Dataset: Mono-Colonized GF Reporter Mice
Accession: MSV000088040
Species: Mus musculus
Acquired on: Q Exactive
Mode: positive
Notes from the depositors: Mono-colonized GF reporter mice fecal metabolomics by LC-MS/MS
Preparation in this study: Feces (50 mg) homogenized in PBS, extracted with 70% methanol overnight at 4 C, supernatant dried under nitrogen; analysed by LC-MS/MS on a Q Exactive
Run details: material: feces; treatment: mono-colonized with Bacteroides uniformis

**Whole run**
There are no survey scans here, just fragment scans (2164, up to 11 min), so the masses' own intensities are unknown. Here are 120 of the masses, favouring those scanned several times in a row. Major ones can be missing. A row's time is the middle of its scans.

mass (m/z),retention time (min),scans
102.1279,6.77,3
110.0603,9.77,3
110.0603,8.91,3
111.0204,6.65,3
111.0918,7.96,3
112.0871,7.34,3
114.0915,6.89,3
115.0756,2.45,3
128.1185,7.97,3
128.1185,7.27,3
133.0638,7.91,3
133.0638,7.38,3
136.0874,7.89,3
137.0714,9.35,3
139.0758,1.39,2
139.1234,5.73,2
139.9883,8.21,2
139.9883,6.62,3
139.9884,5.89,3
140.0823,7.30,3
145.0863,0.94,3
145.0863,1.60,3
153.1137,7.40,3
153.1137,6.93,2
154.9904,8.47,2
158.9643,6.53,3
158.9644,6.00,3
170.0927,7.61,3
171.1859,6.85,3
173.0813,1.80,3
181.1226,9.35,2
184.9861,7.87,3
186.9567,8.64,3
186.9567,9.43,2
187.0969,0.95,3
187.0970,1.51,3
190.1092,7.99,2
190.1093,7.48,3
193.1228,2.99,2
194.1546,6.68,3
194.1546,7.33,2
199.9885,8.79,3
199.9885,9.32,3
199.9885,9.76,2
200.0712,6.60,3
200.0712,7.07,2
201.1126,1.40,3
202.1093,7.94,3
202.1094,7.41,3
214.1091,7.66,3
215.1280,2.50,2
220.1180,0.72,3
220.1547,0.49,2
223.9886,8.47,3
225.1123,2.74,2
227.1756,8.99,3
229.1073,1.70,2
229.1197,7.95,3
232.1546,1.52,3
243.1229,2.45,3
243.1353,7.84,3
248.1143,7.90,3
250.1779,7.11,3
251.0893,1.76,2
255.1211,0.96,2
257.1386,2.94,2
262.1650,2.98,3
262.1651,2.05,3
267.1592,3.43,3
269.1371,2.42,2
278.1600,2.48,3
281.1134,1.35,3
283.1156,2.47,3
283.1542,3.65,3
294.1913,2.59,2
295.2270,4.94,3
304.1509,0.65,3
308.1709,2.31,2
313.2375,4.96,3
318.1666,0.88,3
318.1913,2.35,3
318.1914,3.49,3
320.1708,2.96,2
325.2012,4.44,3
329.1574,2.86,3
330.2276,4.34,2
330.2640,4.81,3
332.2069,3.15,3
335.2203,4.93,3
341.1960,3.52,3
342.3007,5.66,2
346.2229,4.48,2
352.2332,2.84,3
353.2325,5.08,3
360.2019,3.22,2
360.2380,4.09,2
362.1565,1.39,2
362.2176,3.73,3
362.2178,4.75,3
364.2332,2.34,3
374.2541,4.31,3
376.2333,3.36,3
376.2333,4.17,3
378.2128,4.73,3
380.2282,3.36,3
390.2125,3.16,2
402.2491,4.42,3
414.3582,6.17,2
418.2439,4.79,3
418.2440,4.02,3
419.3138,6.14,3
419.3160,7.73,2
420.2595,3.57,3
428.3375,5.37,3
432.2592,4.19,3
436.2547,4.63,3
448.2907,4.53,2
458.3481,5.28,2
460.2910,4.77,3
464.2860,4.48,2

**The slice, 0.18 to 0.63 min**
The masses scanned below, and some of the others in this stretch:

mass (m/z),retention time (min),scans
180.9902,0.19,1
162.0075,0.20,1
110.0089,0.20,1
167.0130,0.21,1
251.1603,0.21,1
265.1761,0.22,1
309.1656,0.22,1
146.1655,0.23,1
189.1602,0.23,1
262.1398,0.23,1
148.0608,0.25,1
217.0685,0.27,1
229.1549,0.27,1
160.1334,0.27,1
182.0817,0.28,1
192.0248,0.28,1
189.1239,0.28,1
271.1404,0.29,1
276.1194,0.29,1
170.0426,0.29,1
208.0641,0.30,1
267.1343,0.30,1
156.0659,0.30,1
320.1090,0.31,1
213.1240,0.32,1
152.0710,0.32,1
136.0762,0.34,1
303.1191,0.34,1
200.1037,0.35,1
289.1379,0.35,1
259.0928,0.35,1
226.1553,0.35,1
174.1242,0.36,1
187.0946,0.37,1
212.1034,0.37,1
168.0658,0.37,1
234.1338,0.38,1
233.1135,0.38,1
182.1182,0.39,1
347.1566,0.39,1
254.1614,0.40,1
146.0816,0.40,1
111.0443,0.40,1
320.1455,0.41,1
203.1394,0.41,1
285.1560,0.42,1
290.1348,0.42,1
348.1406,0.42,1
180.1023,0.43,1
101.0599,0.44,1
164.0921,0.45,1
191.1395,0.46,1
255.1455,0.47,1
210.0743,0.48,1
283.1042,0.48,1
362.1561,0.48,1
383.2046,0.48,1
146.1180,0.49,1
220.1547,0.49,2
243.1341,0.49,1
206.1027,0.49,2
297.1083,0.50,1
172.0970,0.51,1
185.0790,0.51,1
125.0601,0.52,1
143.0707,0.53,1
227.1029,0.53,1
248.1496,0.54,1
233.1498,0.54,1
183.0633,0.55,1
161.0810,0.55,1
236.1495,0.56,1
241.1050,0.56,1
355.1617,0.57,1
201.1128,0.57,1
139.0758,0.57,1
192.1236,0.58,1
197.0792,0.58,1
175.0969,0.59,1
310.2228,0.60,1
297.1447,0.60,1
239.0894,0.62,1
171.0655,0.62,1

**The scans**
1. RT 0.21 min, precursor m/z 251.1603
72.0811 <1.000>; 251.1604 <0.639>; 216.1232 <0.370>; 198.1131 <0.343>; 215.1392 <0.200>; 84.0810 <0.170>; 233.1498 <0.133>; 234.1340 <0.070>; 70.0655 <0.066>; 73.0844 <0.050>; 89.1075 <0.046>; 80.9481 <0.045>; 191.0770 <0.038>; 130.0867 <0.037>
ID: Likely formula C10H22N2O5 ([M+H]+, ion C10H23N2O5+). Estimated probability 0.99. Class: Organooxygen compounds.
Fragment ions: 70.0655 C4H8N+; 72.0811 C4H10N+; 84.0810 C5H10N+; 89.1075 C4H13N2+; 198.1131 C10H16NO3+ (2 H2O + NH3 lost); 215.1392 C10H19N2O3+ (2 H2O lost); 216.1232 C10H18NO4+ (H2O + NH3 lost); 233.1498 C10H21N2O4+ (H2O lost); 234.1340 C10H20NO5+ (NH3 lost); 251.1604 precursor

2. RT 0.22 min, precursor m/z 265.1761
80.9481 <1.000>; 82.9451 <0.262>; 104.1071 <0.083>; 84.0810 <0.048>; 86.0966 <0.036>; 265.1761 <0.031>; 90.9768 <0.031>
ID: Ion formula C11H25N2O5+; adduct and structure open. This scan alone may not settle the call. Much of the strong signal is not assigned to this ion.

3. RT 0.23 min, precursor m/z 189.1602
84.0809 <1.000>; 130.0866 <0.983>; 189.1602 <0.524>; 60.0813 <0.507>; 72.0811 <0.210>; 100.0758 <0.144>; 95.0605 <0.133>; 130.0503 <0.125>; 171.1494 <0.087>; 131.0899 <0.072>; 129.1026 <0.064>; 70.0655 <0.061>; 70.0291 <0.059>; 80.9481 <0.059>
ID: [M+H]+ of C9H20N2O2. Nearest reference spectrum Nepsilon,nepsilon,nepsilon-trimethyllysine, C[N+](C)(C)CCCCC(N)C(=O)[O-]; the fit is partial, so an isomer is as likely. Class: Organic acids and derivatives > Carboxylic acids and derivatives.
Fragment ions: 60.0813 C3H10N+; 84.0809 C5H10N+; 130.0866 C6H12NO2+ (C3H9N lost); 189.1602 precursor

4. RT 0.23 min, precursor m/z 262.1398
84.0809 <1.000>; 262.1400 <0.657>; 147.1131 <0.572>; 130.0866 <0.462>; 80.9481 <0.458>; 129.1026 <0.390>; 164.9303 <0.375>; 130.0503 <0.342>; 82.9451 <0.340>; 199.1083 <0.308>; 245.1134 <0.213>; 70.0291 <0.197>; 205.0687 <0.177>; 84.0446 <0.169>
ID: Likely formula C10H19N3O5 ([M+H]+, ion C10H20N3O5+). Estimated probability 1.00. Class: Carboxylic acids and derivatives.
Fragment ions: 70.0291 C3H4NO+; 84.0446 C4H6NO+; 84.0809 C5H10N+; 129.1026 C6H13N2O+; 130.0503 C5H8NO3+; 130.0866 C6H12NO2+; 147.1131 C6H15N2O2+; 199.1083 C9H15N2O3+ (CH5NO2 lost); 245.1134 C10H17N2O5+ (NH3 lost); 262.1400 precursor

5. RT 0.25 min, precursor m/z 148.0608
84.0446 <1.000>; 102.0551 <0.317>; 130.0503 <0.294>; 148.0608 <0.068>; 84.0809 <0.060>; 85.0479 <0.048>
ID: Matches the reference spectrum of glutamic acid. Formula C5H9NO4, ion [M+H]+, structure NC(CCC(=O)O)C(=O)O. No standard was run, so an isomer is possible. Compound class: Organic acids and derivatives / Carboxylic acids and derivatives.
Fragment ions: 84.0446 C4H6NO+ (CH2O2 + H2O lost); 102.0551 C4H8NO2+ (CH2O2 lost); 130.0503 C5H8NO3+ (H2O lost); 148.0608 precursor

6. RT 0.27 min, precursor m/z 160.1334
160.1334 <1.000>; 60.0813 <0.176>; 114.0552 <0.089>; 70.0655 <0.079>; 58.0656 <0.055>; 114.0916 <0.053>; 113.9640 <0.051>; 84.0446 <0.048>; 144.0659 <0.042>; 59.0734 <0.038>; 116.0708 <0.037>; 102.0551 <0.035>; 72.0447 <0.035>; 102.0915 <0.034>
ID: Ion formula C8H18NO2+; adduct and structure open. Estimated probability 0.93.
Fragment ions: 58.0656 C3H8N+; 60.0813 C3H10N+; 70.0655 C4H8N+ (C4H10O2 lost); 72.0447 C3H6NO+ (C5H12O lost); 84.0446 C4H6NO+; 102.0551 C4H8NO2+ (C4H10 lost); 102.0915 C5H12NO+ (C3H6O lost); 114.0916 C6H12NO+ (C2H6O lost); 116.0708 C5H10NO2+ (C3H8 lost); 160.1334 precursor

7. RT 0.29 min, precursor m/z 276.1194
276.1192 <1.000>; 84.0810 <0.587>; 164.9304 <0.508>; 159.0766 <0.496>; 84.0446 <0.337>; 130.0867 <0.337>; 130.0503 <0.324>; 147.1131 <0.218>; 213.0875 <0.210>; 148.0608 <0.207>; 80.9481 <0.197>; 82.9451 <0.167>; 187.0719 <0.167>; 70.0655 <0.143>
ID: Ion formula C10H18N3O6+; adduct and structure open. Estimated probability 0.99.
Fragment ions: 70.0655 C4H8N+; 84.0446 C4H6NO+; 84.0810 C5H10N+; 130.0503 C5H8NO3+; 130.0867 C6H12NO2+; 147.1131 C6H15N2O2+; 148.0608 C5H10NO4+; 159.0766 C6H11N2O3+; 187.0719 C7H11N2O4+ (C3H7NO2 lost); 213.0875 C9H13N2O4+ (CH5NO2 lost); 276.1192 precursor

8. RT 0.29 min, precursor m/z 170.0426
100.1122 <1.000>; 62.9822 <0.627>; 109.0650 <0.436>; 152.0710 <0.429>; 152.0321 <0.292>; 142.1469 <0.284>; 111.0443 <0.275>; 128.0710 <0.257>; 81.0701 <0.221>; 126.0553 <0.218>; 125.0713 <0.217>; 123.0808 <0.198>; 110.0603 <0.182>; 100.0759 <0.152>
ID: Elutes with scan 5, and the two masses fit one molecule, C5H9NO4, as [M+H]+ there and [M+Na]+ here. The ion is then C5H9NNaO4+.

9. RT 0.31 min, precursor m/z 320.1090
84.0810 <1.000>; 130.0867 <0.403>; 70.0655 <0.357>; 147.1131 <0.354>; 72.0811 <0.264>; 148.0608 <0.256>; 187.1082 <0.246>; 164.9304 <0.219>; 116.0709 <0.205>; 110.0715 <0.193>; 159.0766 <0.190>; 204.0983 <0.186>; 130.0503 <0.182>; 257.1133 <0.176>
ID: Likely formula C11H17N3O8 ([M+H]+, ion C11H18N3O8+). Estimated probability 1.00.
Fragment ions: 70.0655 C4H8N+; 72.0811 C4H10N+; 84.0810 C5H10N+; 110.0715 C5H8N3+; 116.0709 C5H10NO2+; 130.0503 C5H8NO3+; 130.0867 C6H12NO2+; 147.1131 C6H15N2O2+; 148.0608 C5H10NO4+; 159.0766 C6H11N2O3+; 187.1082 C8H15N2O3+; 204.0983 C7H14N3O4+
Chance of each structure for C11H17N3O8 [M+H]+: Asp-Gly-Glu, NC(CC(=O)O)C(=O)NCC(=O)NC(CCC(=O)O)C(=O)O: 0.26; not listed: 0.74

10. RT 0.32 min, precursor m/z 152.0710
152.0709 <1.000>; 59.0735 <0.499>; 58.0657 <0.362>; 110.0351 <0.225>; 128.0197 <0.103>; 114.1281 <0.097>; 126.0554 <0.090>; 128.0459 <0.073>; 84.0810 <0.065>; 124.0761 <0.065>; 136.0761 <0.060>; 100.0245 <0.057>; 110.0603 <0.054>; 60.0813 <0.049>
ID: Best ion formula, uncertain: C8H10NO2+.

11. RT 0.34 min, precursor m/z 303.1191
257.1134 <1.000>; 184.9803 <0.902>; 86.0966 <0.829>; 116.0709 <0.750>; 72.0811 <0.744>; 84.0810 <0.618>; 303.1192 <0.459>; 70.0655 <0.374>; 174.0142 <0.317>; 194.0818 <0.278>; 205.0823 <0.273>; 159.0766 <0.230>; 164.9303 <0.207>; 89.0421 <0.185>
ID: Likely formula C12H18N2O7 ([M+H]+, ion C12H19N2O7+). Estimated probability 0.93.
Fragment ions: 70.0655 C4H8N+; 72.0811 C4H10N+; 84.0810 C5H10N+; 86.0966 C5H12N+; 116.0709 C5H10NO2+; 159.0766 C6H11N2O3+; 194.0818 C10H12NO3+; 205.0823 C7H13N2O5+ (C5H6O2 lost); 257.1134 C11H17N2O5+ (CH2O2 lost); 303.1192 precursor

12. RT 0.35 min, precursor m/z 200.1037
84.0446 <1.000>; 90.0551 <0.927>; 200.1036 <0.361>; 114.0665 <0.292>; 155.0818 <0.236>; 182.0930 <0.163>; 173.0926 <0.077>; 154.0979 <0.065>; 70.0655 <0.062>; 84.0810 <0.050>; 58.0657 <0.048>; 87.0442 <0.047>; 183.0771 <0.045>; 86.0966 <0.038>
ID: Best ion formula, uncertain: C8H14N3O3+. Estimated probability 0.82. Class: Carboxylic acids and derivatives.
Fragment ions: 58.0657 C3H8N+; 70.0655 C4H8N+; 84.0446 C4H6NO+; 84.0810 C5H10N+; 87.0442 C4H7O2+; 90.0551 C3H8NO2+; 114.0665 C4H8N3O+ (C4H6O2 lost); 154.0979 C7H12N3O+ (CH2O2 lost); 155.0818 C7H11N2O2+ (CH3NO lost); 173.0926 C7H13N2O3+ (HCN lost); 182.0930 C8H12N3O2+ (H2O lost); 183.0771 C8H11N2O3+ (NH3 lost); 200.1036 precursor

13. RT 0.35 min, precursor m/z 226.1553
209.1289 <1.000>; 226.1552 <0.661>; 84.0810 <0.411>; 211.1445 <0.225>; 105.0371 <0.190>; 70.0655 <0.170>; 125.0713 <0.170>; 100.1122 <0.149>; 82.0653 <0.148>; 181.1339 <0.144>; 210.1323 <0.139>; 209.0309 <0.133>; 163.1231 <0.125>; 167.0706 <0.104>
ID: Likely formula C11H19N3O2 ([M+H]+, ion C11H20N3O2+). Estimated probability 0.76.
Fragment ions: 70.0655 C4H8N+; 82.0653 C5H8N+; 84.0810 C5H10N+; 100.1122 C6H14N+; 125.0713 C6H9N2O+; 163.1231 C10H15N2+ (CH5NO2 lost); 181.1339 C10H17N2O+ (CH3NO lost); 209.1289 C11H17N2O2+ (NH3 lost); 226.1552 precursor
Chance of each structure for C11H19N3O2 [M+H]+: NCCCCC1NC(=O)C2CCCN2C1=O: 0.33; not listed: 0.67

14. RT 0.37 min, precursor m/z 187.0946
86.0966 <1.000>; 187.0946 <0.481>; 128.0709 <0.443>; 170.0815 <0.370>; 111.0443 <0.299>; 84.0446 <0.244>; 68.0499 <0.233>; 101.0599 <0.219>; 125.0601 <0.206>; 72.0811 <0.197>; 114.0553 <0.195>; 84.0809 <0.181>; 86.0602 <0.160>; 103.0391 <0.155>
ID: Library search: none. No formula scored well. By mass alone: 128.0709 C6H10NO2+, 114.0553 C5H8NO2+, 111.0443 C6H7O2+, 84.0809 C5H10N+, 68.0499 C4H6N+. Possible markers: 84.0809 (lysine or pipecolate immonium).

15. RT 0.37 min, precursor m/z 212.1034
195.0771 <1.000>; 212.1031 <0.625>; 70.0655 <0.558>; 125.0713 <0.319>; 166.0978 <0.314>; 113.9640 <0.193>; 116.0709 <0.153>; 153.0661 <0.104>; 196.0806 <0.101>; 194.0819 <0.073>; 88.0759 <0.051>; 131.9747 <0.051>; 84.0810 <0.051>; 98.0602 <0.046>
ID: Ion formula C9H14N3O3+; adduct and structure open. Estimated probability 1.00.
Fragment ions: 70.0655 C4H8N+; 84.0810 C5H10N+; 88.0759 C4H10NO+; 98.0602 C5H8NO+; 116.0709 C5H10NO2+ (C4H4N2O lost); 125.0713 C6H9N2O+ (C3H5NO2 lost); 153.0661 C7H9N2O2+ (C2H5NO lost); 166.0978 C8H12N3O+ (CH2O2 lost); 195.0771 C9H11N2O3+ (NH3 lost); 212.1031 precursor

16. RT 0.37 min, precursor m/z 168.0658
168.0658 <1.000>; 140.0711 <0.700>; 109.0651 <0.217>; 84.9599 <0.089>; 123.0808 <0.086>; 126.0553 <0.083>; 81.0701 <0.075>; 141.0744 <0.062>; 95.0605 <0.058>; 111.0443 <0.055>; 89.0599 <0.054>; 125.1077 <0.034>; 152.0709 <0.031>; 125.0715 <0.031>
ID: Ion formula C8H10NO3+; adduct and structure open. Estimated probability 0.98.
Fragment ions: 81.0701 C6H9+ (C2HNO3 lost); 109.0651 C7H9O+ (CHNO2 lost); 111.0443 C6H7O2+ (C2H3NO lost); 126.0553 C6H8NO2+ (C2H2O lost); 140.0711 C7H10NO2+ (CO lost); 168.0658 precursor

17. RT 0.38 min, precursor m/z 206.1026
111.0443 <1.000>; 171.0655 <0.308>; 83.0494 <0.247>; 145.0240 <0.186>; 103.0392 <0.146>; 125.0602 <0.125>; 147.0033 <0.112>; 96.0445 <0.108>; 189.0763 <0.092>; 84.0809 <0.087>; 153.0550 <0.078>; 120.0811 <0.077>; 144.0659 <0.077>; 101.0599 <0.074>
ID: Ion formula C8H16NO5+; adduct and structure open. Estimated probability 0.99.
Fragment ions: 83.0494 C5H7O+; 101.0599 C5H9O2+; 103.0392 C4H7O3+; 111.0443 C6H7O2+; 125.0602 C7H9O2+; 153.0550 C8H9O3+ (2 H2O + NH3 lost); 171.0655 C8H11O4+ (H2O + NH3 lost); 189.0763 C8H13O5+ (NH3 lost)

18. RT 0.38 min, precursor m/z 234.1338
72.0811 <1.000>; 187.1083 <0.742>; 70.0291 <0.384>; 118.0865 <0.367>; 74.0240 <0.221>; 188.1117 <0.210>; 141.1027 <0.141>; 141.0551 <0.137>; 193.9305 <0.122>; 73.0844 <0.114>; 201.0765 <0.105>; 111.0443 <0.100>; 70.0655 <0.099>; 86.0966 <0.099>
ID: Likely formula C10H19NO5 ([M+H]+, ion C10H20NO5+). Estimated probability 0.76. Class: Carboxylic acids and derivatives.
Fragment ions: 70.0291 C3H4NO+; 70.0655 C4H8N+; 72.0811 C4H10N+; 74.0240 C2H4NO2+; 86.0966 C5H12N+; 111.0443 C6H7O2+; 118.0865 C5H12NO2+; 141.0551 C7H9O3+

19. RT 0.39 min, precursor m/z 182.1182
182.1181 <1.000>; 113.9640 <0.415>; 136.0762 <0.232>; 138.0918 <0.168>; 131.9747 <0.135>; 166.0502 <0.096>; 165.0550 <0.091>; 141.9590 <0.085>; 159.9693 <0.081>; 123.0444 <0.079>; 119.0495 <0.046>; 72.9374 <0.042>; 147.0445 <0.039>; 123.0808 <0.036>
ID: Best ion formula, uncertain: C10H16NO2+. This spectrum alone may not be enough to confirm it.

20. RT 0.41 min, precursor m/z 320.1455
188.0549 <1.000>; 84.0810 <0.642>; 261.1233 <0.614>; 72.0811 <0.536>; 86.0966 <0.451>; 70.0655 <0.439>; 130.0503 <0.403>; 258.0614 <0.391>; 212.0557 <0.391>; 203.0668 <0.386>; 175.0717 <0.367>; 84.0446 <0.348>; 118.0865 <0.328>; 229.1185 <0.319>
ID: Likely formula C12H21N3O7 ([M+H]+, ion C12H22N3O7+). Estimated probability 0.95.
Fragment ions: 70.0655 C4H8N+; 72.0811 C4H10N+; 84.0446 C4H6NO+; 84.0810 C5H10N+; 86.0966 C5H12N+; 118.0865 C5H12NO2+; 130.0503 C5H8NO3+; 175.0717 C6H11N2O4+; 188.0549 C7H10NO5+; 203.0668 C7H11N2O5+; 212.0557 C9H10NO5+; 229.1185 C10H17N2O4+ (C2H5NO3 lost)

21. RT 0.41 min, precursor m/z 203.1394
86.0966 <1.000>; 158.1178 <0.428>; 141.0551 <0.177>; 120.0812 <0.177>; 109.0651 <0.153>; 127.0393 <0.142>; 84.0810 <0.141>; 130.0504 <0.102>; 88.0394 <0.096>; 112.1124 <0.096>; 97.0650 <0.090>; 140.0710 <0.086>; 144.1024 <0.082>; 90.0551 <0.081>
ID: Likely formula C9H18N2O3 ([M+H]+, ion C9H19N2O3+). Estimated probability 0.92. Class: Carboxylic acids and derivatives.
Fragment ions: 84.0810 C5H10N+; 86.0966 C5H12N+; 88.0394 C3H6NO2+; 90.0551 C3H8NO2+; 97.0650 C6H9O+; 109.0651 C7H9O+; 112.1124 C7H14N+ (C2H5NO3 lost); 120.0812 C8H10N+; 130.0504 C5H8NO3+ (C4H11N lost); 140.0710 C7H10NO2+; 144.1024 C7H14NO2+ (C2H5NO lost); 158.1178 C8H16NO2+ (CH3NO lost)
Chance of each structure for C9H18N2O3 [M+H]+: Leu-ala, CC(C)CC(N)C(=O)NC(C)C(=O)O: 0.21; H-ile-ala-oh, CCC(C)C(N)C(=O)NC(C)C(=O)O: 0.06; not listed: 0.73

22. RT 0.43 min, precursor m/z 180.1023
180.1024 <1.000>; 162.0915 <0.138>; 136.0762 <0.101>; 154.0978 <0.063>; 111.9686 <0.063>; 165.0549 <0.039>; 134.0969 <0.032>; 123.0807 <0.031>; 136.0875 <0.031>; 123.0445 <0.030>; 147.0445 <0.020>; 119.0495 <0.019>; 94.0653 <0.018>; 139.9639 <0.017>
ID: Ion formula C10H14NO2+; adduct and structure open. May be an in-source fragment. Estimated probability 0.98.
Fragment ions: 94.0653 C6H8N+ (C4H6O2 lost); 119.0495 C8H7O+ (C2H7NO lost); 123.0445 C7H7O2+ (C3H7N lost); 134.0969 C9H12N+ (CH2O2 lost); 136.0762 C8H10NO+ (C2H4O lost); 162.0915 C10H12NO+ (H2O lost); 180.1024 precursor

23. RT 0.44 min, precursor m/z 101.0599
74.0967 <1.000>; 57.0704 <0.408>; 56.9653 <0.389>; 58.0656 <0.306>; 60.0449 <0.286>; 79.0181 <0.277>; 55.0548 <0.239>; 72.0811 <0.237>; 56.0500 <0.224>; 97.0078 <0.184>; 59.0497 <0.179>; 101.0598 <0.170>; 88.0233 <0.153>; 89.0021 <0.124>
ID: Likely formula C5H8O2 ([M+H]+, ion C5H9O2+).

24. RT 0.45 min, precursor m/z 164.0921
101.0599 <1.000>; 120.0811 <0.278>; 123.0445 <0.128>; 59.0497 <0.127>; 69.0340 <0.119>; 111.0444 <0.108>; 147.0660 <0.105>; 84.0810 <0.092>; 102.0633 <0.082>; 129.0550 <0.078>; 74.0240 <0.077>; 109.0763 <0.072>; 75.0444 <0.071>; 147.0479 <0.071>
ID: Likely formula C6H10O4 ([M+NH4]+, ion C6H14NO4+). Estimated probability 0.77.
Fragment ions: 59.0497 C3H7O+; 69.0340 C4H5O+; 75.0444 C3H7O2+ (C3H7NO2 lost); 101.0599 C5H9O2+ (CH5NO2 lost); 111.0444 C6H7O2+ (2 H2O + NH3 lost); 129.0550 C6H9O3+ (H2O + NH3 lost); 147.0660 C6H11O4+ (NH3 lost)

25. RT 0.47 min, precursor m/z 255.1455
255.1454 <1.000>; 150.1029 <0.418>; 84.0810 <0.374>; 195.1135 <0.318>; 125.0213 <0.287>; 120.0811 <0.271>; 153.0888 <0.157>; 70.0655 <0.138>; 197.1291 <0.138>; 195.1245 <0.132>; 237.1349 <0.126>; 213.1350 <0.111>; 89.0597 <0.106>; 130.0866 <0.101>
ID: Likely formula C11H18N4O3 ([M+H]+, ion C11H19N4O3+). Estimated probability 0.97. Class: Carboxylic acids and derivatives.
Fragment ions: 70.0655 C4H8N+; 84.0810 C5H10N+; 120.0811 C8H10N+; 125.0213 C4H3N3O2+•; 130.0866 C6H12NO2+; 150.1029 C8H12N3+; 195.1135 C10H15N2O2+ (CH4N2O lost); 195.1245 C9H15N4O+ (C2H4O2 lost); 197.1291 C10H17N2O2+ (CH2N2O lost); 213.1350 C9H17N4O2+ (C2H2O lost); 237.1349 C11H17N4O2+ (H2O lost); 255.1454 precursor
Chance of each structure for C11H18N4O3 [M+H]+: CC(=O)NC(CCCNc1ncc(C)[nH]1)C(=O)O (in silico): 0.11; not listed: 0.89

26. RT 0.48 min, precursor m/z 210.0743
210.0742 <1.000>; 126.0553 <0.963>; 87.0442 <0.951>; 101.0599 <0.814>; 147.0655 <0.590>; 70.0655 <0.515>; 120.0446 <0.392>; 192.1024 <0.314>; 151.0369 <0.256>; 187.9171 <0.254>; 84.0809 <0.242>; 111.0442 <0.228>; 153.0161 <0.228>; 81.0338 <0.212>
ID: Ion formula C8H13NNaO4+; adduct and structure open. This ion alone may not settle the call. Estimated probability 0.91.
Fragment ions: 70.0655 C4H8N+; 81.0338 C5H5O+; 84.0809 C5H10N+; 87.0442 C4H7O2+; 101.0599 C5H9O2+; 111.0442 C6H7O2+ (C2H6NNaO2 lost); 120.0446 C7H6NO+; 126.0553 C6H8NO2+ (C2H5NaO2 lost); 147.0655 C6H11O4+ (C2H2NNa lost); 151.0369 C6H8NaO3+ (C2H5NO lost); 153.0161 C5H6NaO4+ (C3H7N lost); 210.0742 precursor

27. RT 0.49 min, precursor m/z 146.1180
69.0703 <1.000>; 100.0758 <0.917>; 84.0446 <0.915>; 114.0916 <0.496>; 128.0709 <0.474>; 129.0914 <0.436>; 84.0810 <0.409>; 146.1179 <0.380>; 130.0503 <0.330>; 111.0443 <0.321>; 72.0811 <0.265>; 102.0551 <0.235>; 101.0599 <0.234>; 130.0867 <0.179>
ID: Ion formula C7H16NO2+; adduct and structure open. Estimated probability 1.00.
Fragment ions: 69.0703 C5H9+ (C2H7NO2 lost); 72.0811 C4H10N+ (C3H6O2 lost); 84.0446 C4H6NO+; 84.0810 C5H10N+ (C2H6O2 lost); 100.0758 C5H10NO+ (C2H6O lost); 101.0599 C5H9O2+ (C2H7N lost); 102.0551 C4H8NO2+ (C3H8 lost); 114.0916 C6H12NO+ (CH4O lost); 129.0914 C7H13O2+ (NH3 lost); 130.0867 C6H12NO2+ (CH4 lost); 146.1179 precursor

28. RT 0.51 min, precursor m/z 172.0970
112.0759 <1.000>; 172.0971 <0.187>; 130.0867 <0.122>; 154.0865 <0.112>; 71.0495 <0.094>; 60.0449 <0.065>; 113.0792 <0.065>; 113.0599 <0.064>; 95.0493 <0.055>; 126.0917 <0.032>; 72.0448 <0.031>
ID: Ion formula C8H14NO3+; adduct and structure open. Estimated probability 1.00.
Fragment ions: 60.0449 C2H6NO+; 71.0495 C4H7O+; 95.0493 C6H7O+ (C2H7NO2 lost); 112.0759 C6H10NO+ (C2H4O2 lost); 113.0599 C6H9O2+ (C2H5NO lost); 130.0867 C6H12NO2+ (C2H2O lost); 154.0865 C8H12NO2+ (H2O lost); 172.0971 precursor

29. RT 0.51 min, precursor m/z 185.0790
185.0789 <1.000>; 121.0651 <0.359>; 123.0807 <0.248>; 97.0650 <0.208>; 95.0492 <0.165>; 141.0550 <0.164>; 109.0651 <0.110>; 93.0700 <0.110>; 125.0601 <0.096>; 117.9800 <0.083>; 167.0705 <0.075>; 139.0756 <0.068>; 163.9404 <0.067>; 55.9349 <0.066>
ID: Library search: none. No formula scored well. By mass alone: 141.0550 C7H9O3+, 95.0492 C6H7O+, 93.0700 C7H9+.

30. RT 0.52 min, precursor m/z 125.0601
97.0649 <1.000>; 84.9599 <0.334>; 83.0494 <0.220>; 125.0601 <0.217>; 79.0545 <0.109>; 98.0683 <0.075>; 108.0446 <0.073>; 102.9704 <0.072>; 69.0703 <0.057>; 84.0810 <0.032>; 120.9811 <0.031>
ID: Ion formula C7H9O2+; adduct and structure open. Estimated probability 0.94.
Fragment ions: 69.0703 C5H9+ (C2O2 lost); 79.0545 C6H7+ (CH2O2 lost); 83.0494 C5H7O+ (C2H2O lost); 97.0649 C6H9O+ (CO lost); 125.0601 precursor

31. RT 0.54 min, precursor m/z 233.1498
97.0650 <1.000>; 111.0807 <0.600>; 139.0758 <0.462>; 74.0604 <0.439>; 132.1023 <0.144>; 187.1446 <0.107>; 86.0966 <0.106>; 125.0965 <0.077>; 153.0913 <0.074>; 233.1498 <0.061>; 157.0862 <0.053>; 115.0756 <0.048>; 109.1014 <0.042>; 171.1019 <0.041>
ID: Likely formula C10H20N2O4 ([M+H]+, ion C10H21N2O4+). Estimated probability 0.94. Class: Carboxylic acids and derivatives.
Fragment ions: 74.0604 C3H8NO+; 86.0966 C5H12N+; 97.0650 C6H9O+; 109.1014 C8H13+; 111.0807 C7H11O+; 115.0756 C6H11O2+; 125.0965 C8H13O+; 132.1023 C6H14NO2+; 139.0758 C8H11O2+; 153.0913 C9H13O2+; 157.0862 C8H13O3+ (C2H8N2O lost); 171.1019 C9H15O3+ (CH6N2O lost); 187.1446 C9H19N2O2+ (CH2O2 lost); 233.1498 precursor
Chance of each structure for C10H20N2O4 [M+H]+: Thr-Ile, CCC(C)C(NC(=O)C(N)C(C)O)C(=O)O: 0.07; Threonylleucine, CC(C)CC(NC(=O)C(N)C(C)O)C(=O)O: 0.06; not listed: 0.87

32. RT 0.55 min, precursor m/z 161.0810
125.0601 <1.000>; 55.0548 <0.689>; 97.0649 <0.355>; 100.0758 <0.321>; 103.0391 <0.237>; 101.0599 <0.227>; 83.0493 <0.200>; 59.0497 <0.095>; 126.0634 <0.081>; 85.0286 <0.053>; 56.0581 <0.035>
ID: Likely formula C7H12O4 ([M+H]+, ion C7H13O4+). Estimated probability 0.99.
Fragment ions: 55.0548 C4H7+; 59.0497 C3H7O+; 83.0493 C5H7O+ (C2H6O3 lost); 85.0286 C4H5O2+ (C3H8O2 lost); 97.0649 C6H9O+ (CH2O2 + H2O lost); 101.0599 C5H9O2+ (C2H4O2 lost); 103.0391 C4H7O3+ (C3H6O lost); 125.0601 C7H9O2+ (2 H2O lost)

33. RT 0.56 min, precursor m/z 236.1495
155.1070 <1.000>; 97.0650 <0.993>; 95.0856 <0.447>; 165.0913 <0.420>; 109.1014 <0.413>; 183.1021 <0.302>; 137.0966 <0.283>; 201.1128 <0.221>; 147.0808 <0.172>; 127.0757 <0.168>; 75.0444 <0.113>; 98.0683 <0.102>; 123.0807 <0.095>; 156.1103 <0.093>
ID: Likely formula C10H18O5 ([M+NH4]+, ion C10H22NO5+). Estimated probability 0.99.
Fragment ions: 75.0444 C3H7O2+; 95.0856 C7H11+; 97.0650 C6H9O+; 109.1014 C8H13+; 127.0757 C7H11O2+; 147.0808 C10H11O+; 155.1070 C9H15O2+; 165.0913 C10H13O2+; 183.1021 C10H15O3+ (2 H2O + NH3 lost); 201.1128 C10H17O4+ (H2O + NH3 lost)

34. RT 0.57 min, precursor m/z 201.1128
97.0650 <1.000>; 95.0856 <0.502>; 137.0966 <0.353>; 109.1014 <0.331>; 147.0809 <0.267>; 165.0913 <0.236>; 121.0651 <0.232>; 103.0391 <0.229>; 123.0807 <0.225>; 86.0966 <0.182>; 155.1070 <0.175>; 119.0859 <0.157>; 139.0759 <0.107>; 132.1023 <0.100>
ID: Elutes with scan 33, and the two masses fit one molecule, C10H18O5, as [M+NH4]+ there and [M+H-H2O]+ here. So this ion is probably C10H17O4+.
Fragment ions: 95.0856 C7H11+; 97.0650 C6H9O+; 103.0391 C4H7O3+ (C6H10O lost); 109.1014 C8H13+ (C2H4O4 lost); 119.0859 C9H11+; 121.0651 C8H9O+; 139.0759 C8H11O2+ (C2H6O2 lost); 147.0809 C10H11O+ (3 H2O lost); 155.1070 C9H15O2+ (CH2O2 lost); 165.0913 C10H13O2+ (2 H2O lost)

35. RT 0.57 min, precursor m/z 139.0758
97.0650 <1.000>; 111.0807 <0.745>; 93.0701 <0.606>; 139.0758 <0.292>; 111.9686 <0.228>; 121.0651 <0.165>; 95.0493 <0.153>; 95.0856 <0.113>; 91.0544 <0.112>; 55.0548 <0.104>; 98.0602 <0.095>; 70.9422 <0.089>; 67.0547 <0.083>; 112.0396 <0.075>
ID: Ion formula C8H11O2+; adduct and structure open. Estimated probability 0.93.
Fragment ions: 55.0548 C4H7+ (C4H4O2 lost); 67.0547 C5H7+ (C3H4O2 lost); 91.0544 C7H7+ (CH4O2 lost); 93.0701 C7H9+ (CH2O2 lost); 95.0493 C6H7O+ (C2H4O lost); 95.0856 C7H11+ (CO2 lost); 97.0650 C6H9O+ (C2H2O lost); 111.0807 C7H11O+ (CO lost); 121.0651 C8H9O+ (H2O lost); 139.0758 precursor

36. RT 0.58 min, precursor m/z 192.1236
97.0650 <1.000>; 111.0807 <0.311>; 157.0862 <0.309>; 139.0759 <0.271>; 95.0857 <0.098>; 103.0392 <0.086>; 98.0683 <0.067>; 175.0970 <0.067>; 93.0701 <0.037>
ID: Likely formula C8H14O4 ([M+NH4]+, ion C8H18NO4+). Estimated probability 0.96.
Fragment ions: 95.0857 C7H11+; 97.0650 C6H9O+; 103.0392 C4H7O3+ (C4H11NO lost); 111.0807 C7H11O+; 139.0759 C8H11O2+ (2 H2O + NH3 lost); 157.0862 C8H13O3+ (H2O + NH3 lost); 175.0970 C8H15O4+ (NH3 lost)

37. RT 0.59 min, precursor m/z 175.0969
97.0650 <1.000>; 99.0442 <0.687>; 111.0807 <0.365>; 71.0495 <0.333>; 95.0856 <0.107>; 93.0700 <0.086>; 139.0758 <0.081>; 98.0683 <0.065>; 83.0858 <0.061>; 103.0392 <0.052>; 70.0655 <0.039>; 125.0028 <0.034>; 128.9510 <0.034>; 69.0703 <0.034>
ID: Comes out with scan 36, and the two masses fit one molecule, C8H14O4, as [M+NH4]+ there and [M+H]+ here. So this ion is probably C8H15O4+.
Fragment ions: 71.0495 C4H7O+; 83.0858 C6H11+ (C2H4O4 lost); 93.0700 C7H9+; 95.0856 C7H11+ (CH4O4 lost); 97.0650 C6H9O+ (C2H6O3 lost); 99.0442 C5H7O2+ (C3H8O2 lost); 103.0392 C4H7O3+ (C4H8O lost); 111.0807 C7H11O+ (CH2O2 + H2O lost); 139.0758 C8H11O2+ (2 H2O lost)

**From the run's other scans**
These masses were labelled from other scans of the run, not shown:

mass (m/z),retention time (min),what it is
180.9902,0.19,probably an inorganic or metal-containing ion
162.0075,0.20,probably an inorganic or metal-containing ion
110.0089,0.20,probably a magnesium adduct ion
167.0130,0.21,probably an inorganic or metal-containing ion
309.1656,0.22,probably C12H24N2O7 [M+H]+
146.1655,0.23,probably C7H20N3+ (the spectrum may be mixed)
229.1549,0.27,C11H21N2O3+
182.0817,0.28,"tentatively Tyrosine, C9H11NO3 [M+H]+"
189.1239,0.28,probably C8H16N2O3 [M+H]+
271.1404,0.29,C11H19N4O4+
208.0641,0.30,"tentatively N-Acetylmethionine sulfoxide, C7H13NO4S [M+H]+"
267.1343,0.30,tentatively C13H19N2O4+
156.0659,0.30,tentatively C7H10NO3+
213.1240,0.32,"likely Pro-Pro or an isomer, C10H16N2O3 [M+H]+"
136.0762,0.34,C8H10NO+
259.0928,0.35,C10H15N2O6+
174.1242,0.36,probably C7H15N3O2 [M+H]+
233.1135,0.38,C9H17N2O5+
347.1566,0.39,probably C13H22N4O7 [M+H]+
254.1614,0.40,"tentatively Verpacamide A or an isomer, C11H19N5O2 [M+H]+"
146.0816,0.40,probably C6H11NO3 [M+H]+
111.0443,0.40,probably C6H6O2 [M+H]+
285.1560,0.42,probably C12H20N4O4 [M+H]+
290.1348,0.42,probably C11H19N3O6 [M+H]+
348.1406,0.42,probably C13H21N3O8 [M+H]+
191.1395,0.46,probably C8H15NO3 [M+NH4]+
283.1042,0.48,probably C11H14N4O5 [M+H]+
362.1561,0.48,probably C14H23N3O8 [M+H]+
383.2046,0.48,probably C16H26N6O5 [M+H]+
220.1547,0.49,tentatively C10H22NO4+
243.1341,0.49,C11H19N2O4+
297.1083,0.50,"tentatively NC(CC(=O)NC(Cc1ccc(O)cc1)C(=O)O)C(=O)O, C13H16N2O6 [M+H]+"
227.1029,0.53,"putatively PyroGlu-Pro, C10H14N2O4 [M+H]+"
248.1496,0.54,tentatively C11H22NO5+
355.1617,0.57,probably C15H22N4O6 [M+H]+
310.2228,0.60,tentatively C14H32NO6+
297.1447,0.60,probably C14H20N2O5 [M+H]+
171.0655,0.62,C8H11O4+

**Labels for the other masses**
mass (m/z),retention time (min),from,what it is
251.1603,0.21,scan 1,probably C10H22N2O5 [M+H]+
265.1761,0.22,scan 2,probably C11H25N2O5+ (the spectrum may be mixed)
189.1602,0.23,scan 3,"tentatively Nepsilon,nepsilon,nepsilon-trimethyllysine or an isomer, C9H20N2O2 [M+H]+"
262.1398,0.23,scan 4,probably C10H19N3O5 [M+H]+
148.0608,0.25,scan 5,"putatively glutamic acid, C5H9NO4 [M+H]+"
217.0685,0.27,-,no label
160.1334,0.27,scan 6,C8H18NO2+
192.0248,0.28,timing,probably [M+2Na-H]+ of the molecule that gives 148.0608 (putatively glutamic acid)
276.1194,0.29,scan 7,C10H18N3O6+
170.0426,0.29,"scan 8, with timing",probably [M+Na]+ of the molecule that gives 148.0608 (putatively glutamic acid)
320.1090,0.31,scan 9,probably C11H17N3O8 [M+H]+
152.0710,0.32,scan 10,tentatively C8H10NO2+
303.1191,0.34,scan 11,probably C12H18N2O7 [M+H]+
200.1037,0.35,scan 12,tentatively C8H14N3O3+
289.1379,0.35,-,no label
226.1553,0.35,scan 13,probably C11H19N3O2 [M+H]+
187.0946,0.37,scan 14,no label
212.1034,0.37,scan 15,C9H14N3O3+
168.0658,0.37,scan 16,C8H10NO3+
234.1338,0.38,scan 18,probably C10H19NO5 [M+H]+
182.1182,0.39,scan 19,tentatively C10H16NO2+
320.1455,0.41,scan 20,probably C12H21N3O7 [M+H]+
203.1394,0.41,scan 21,probably C9H18N2O3 [M+H]+
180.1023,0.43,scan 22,C10H14NO2+
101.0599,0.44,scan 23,probably C5H8O2 [M+H]+
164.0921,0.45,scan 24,probably C6H10O4 [M+NH4]+
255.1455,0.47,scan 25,probably C11H18N4O3 [M+H]+
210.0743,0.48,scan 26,probably C8H13NNaO4+
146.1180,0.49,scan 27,C7H16NO2+
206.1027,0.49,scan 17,C8H16NO5+
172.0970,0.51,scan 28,C8H14NO3+
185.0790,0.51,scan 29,no label
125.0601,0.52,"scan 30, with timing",probably [M+H-2H2O]+ of the molecule that gives 161.0810 (C7H12O4)
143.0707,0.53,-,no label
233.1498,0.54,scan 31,probably C10H20N2O4 [M+H]+
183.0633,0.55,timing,probably [M+Na]+ of the molecule that gives 161.0810 (C7H12O4)
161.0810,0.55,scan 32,probably C7H12O4 [M+H]+
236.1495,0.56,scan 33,probably C10H18O5 [M+NH4]+
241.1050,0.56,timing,probably [M+Na]+ of the molecule that gives 236.1495 (C10H18O5)
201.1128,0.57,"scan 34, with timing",probably [M+H-H2O]+ of the molecule that gives 236.1495 (C10H18O5)
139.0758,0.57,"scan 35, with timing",probably [M+H-2H2O]+ of the molecule that gives 192.1236 (C8H14O4)
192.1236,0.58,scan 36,probably C8H14O4 [M+NH4]+
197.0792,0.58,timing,probably [M+Na]+ of the molecule that gives 192.1236 (C8H14O4)
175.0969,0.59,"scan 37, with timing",probably [M+H]+ of the molecule that gives 192.1236 (C8H14O4)
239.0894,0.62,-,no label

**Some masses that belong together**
- At 0.25 min, 3 masses probably come from one molecule, putatively glutamic acid (C5H9NO4): 148.0608 [M+H]+, 170.0426 [M+Na]+ and 192.0248 [M+2Na-H]+.
- At 0.55 min, 3 masses probably come from one molecule, C7H12O4: 161.0810 [M+H]+, 183.0633 [M+Na]+ and 125.0601 [M+H-2H2O]+.
- At 0.56 min, 3 masses probably come from one molecule, C10H18O5: 236.1495 [M+NH4]+, 241.1050 [M+Na]+ and 201.1128 [M+H-H2O]+.
- At 0.58 min, 4 masses probably come from one molecule, C8H14O4: 192.1236 [M+NH4]+, 175.0969 [M+H]+, 197.0792 [M+Na]+ and 139.0758 [M+H-2H2O]+.